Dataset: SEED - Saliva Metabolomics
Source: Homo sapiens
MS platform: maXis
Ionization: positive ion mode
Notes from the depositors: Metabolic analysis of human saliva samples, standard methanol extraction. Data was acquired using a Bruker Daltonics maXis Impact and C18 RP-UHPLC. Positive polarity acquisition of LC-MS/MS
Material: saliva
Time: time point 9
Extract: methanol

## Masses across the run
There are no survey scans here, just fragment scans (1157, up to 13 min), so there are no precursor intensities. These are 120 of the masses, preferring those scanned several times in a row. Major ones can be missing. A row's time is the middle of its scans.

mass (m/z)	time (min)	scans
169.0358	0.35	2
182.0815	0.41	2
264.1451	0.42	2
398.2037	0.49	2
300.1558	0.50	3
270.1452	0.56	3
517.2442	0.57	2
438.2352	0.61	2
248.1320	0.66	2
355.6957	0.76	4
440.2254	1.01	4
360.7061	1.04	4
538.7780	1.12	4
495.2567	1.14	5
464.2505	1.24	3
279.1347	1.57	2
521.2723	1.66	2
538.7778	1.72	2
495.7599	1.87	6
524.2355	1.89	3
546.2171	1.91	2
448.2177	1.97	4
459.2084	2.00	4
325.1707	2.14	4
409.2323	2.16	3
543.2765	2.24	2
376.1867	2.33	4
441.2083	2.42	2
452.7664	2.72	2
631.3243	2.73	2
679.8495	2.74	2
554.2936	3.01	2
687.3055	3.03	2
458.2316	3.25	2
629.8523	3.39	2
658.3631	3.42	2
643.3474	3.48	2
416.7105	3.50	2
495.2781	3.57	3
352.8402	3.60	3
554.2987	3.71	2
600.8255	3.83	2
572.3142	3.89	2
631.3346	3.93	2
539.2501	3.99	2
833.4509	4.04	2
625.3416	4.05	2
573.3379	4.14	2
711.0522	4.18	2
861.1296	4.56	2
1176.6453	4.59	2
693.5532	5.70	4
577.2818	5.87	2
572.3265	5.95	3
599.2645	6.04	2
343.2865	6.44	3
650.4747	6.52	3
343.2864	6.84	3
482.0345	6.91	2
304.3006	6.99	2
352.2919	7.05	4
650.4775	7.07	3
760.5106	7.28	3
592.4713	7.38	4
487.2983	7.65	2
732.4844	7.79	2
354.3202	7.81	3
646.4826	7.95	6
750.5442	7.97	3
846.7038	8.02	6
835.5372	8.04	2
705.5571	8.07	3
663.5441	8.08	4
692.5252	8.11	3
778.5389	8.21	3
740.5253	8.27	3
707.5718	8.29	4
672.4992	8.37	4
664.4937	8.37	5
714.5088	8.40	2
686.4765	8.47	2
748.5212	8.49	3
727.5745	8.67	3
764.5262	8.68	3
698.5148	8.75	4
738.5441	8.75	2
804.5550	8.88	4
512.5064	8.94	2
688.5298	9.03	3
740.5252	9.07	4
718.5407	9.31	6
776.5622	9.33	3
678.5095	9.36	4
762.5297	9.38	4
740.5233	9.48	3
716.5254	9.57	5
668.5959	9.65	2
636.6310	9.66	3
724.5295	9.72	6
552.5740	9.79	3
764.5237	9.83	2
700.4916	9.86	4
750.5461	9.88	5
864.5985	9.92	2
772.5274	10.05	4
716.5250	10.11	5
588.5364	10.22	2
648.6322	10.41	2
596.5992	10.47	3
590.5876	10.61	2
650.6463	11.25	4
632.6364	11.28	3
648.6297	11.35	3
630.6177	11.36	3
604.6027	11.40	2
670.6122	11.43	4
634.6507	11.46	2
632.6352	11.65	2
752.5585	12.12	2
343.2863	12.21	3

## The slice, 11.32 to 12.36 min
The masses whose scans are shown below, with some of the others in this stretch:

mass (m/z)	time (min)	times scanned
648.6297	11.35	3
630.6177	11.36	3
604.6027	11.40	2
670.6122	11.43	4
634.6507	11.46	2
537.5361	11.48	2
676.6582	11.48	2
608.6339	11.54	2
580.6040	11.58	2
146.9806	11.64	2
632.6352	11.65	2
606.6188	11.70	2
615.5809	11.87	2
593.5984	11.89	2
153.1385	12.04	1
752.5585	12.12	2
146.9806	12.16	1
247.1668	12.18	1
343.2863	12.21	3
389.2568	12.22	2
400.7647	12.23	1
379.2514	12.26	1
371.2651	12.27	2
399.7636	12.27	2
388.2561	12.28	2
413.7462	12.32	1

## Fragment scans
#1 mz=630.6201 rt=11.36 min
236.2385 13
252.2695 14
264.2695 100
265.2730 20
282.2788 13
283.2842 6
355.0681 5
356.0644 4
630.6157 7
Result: Lipid: Cer 18:1;O2/24:1 (C42H81NO3, [M+H-H2O]+).

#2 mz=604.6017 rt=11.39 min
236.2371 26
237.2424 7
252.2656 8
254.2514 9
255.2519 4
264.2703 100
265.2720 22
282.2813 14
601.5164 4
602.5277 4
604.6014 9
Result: Lipid: Cer 18:1;O2/22:0 (C40H79NO3, [M+H-H2O]+).

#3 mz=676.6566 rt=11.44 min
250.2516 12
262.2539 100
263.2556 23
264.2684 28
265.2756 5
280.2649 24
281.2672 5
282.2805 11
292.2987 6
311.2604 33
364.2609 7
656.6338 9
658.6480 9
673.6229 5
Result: A weak lead: Cer 44:2;O2, C44H85NO3, [M+H]+.

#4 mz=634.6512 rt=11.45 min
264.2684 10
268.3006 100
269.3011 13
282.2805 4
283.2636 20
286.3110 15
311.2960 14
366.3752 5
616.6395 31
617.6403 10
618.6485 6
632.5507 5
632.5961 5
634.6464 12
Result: The ion is C42H84NO2+.

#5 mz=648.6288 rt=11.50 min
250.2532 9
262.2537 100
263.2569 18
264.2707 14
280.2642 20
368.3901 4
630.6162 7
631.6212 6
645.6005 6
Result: Elutes with scan 1, and the two masses fit one molecule, C42H81NO3, as [M+H-H2O]+ there and [M+H]+ here. That would make the ion C42H82NO3+.

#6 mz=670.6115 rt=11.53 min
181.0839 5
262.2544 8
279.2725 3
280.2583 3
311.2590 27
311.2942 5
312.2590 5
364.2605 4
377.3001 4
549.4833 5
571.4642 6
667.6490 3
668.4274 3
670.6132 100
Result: [M+Na]+ of Cer 42:2;O2, C42H81NO3. Another ion of the same compound would help confirm this.

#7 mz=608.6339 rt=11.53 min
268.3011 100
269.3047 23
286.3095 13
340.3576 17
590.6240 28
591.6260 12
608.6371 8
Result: Ion C40H82NO2+, likely [M+H]+ of C40H81NO2; structure open.
Chance of each structure for C40H81NO2 [M+H]+: N-[(2S,3R)-3-hydroxyoctadecan-2-yl]docosanamide, CCCCCCCCCCCCCCCCCCCCCC(=O)NC(C)C(O)CCCCCCCCCCCCCCC: 0.22; CCCCCCCCCCCCCCCCCCCCCC(=O)NC(CO)CCCCCCCCCCCCCCCC (in silico): 0.03; not listed: 0.75

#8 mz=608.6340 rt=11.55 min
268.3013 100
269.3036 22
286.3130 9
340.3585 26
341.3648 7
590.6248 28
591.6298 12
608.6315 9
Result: Ion C40H82NO2+, likely [M+H]+ of C40H81NO2; structure open.
Chance of each structure for C40H81NO2 [M+H]+: N-[(2S,3R)-3-hydroxyoctadecan-2-yl]docosanamide, CCCCCCCCCCCCCCCCCCCCCC(=O)NC(C)C(O)CCCCCCCCCCCCCCC: 0.22; CCCCCCCCCCCCCCCCCCCCCC(=O)NC(CO)CCCCCCCCCCCCCCCC (in silico): 0.03; not listed: 0.75

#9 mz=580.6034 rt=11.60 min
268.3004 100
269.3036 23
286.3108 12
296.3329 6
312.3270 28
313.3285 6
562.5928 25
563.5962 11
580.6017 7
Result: Ion C38H78NO2+, likely [M+H]+ of C38H77NO2; structure open.

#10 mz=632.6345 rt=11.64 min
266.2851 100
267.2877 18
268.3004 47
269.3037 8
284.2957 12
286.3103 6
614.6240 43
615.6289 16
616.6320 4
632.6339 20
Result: Peaks explained: 614.6240 C42H80NO+, 268.3004 C18H38N+, 266.2851 C18H36N+. Best ion formula, uncertain: C42H82NO2+.

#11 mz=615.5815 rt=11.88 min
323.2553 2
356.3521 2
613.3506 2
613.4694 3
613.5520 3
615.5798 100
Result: The ion is C38H76N2NaO2+. Another ion of the same compound would help confirm this.

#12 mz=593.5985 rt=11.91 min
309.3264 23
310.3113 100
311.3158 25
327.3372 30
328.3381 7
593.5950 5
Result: [M+H]+ of C38H76N2O2; probably CCCCCCCCCCCCCCCCCC(=O)NCCNC(=O)CCCCCCCCCCCCCCCCC or a near isomer. Likely class: Fatty Acyls.

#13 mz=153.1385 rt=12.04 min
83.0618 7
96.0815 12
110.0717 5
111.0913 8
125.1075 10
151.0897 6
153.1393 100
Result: The ion is C9H17N2+. Likely class: Azepanes.

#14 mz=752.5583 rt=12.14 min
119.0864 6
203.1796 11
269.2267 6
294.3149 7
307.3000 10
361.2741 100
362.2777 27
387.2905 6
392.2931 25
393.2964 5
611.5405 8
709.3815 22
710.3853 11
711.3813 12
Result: Ion C43H79NO7P+, likely [M+H]+ of C43H78NO7P; structure open.

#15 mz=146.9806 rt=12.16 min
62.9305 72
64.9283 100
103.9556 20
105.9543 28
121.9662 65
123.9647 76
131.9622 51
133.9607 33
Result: Reads as inorganic or metal-containing ion.

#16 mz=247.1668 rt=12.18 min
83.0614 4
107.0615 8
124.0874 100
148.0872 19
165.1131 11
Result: Fragments: 165.1131 C8H13N4+, 148.0872 C8H10N3+, 124.0874 C6H10N3+, 107.0615 C6H7N2+, 83.0614 C4H7N2+. Best ion formula, uncertain: C12H19N6+.

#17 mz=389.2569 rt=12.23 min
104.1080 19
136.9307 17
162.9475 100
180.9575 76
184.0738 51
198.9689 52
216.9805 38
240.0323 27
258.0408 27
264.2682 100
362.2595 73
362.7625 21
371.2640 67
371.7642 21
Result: Low-mass fragments fit 104.1080 C5H14NO+. Possible markers: 104.1080 (choline).

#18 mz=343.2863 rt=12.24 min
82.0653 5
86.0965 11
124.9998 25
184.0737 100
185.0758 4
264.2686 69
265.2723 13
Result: Low-mass fragments fit 86.0965 C5H12N+, 82.0653 C5H8N+. Candidate ion formulas, none certain: C21H35N4+ 0.08.

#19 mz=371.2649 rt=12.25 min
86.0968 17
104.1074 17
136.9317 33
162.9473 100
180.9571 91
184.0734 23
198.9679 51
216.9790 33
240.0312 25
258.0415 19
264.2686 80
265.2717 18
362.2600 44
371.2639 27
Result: Low-mass fragments fit 104.1074 C5H14NO+, 86.0968 C5H12N+. Possible markers: 104.1074 (choline).

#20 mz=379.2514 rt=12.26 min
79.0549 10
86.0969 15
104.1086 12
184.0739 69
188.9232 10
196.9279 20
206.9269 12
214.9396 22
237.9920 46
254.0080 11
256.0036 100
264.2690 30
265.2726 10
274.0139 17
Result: Low-mass fragments fit 86.0969 C5H12N+, 79.0549 C6H7+.

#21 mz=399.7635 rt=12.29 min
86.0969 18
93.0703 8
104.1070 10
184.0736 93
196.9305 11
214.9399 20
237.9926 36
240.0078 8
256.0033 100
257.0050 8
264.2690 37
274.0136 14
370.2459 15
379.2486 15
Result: Low-mass fragments fit 104.1070 C5H14NO+, 93.0703 C7H9+, 86.0969 C5H12N+.

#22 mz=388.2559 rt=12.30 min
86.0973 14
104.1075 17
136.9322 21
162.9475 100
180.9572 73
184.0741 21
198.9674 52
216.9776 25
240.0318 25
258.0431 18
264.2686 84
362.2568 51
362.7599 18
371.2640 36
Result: Low-mass fragments fit 104.1075 C5H14NO+, 86.0973 C5H12N+. Possible markers: 104.1075 (choline).

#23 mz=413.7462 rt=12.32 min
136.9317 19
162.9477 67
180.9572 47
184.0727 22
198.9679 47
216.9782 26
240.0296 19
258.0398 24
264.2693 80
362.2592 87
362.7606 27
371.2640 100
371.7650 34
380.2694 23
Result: No confident match or formula.

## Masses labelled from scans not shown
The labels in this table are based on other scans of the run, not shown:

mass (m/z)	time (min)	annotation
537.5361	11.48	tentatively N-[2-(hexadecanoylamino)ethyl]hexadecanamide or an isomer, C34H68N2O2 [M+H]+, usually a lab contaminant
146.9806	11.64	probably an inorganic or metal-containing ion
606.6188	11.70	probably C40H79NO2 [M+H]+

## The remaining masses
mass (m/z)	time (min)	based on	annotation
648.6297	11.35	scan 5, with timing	probably [M+H]+ of the molecule that gives 670.6122 (likely Cer 42:2;O2)
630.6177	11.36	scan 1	Cer 18:1;O2/24:1, C42H81NO3 [M+H-H2O]+
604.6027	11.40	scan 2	Cer 18:1;O2/22:0, C40H79NO3 [M+H-H2O]+
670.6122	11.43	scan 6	likely Cer 42:2;O2, C42H81NO3 [M+Na]+
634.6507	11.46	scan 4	C42H84NO2+
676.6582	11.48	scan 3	tentatively Cer 44:2;O2, C44H85NO3 [M+H]+
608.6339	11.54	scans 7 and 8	probably C40H81NO2 [M+H]+
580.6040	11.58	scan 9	probably C38H77NO2 [M+H]+
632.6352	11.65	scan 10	tentatively C42H82NO2+
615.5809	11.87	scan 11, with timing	probably [M+Na]+ of the molecule that gives 593.5984 (C38H76N2O2), usually a lab contaminant
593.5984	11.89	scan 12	likely CCCCCCCCCCCCCCCCCC(=O)NCCNC(=O)CCCCCCCCCCCCCCCCC or an isomer, C38H76N2O2 [M+H]+, usually a lab contaminant
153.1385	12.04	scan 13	C9H17N2+
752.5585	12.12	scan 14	probably C43H78NO7P [M+H]+
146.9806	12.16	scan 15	probably an inorganic or metal-containing ion
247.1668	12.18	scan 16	tentatively C12H19N6+
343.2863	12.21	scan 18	unlabelled
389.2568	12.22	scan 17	unlabelled
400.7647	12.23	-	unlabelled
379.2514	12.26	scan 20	unlabelled
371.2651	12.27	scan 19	unlabelled
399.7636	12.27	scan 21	unlabelled
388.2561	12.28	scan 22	unlabelled
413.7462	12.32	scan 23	unlabelled

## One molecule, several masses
- At 11.43 min, 2 masses probably come from one molecule, likely Cer 42:2;O2 (C42H81NO3): 670.6122 [M+Na]+ and 648.6297 [M+H]+.
- At 11.89 min, 2 masses probably come from one molecule, likely CCCCCCCCCCCCCCCCCC(=O)NCCNC(=O)CCCCCCCCCCCCCCCCC or an isomer (C38H76N2O2), usually a lab contaminant: 593.5984 [M+H]+ and 615.5809 [M+Na]+.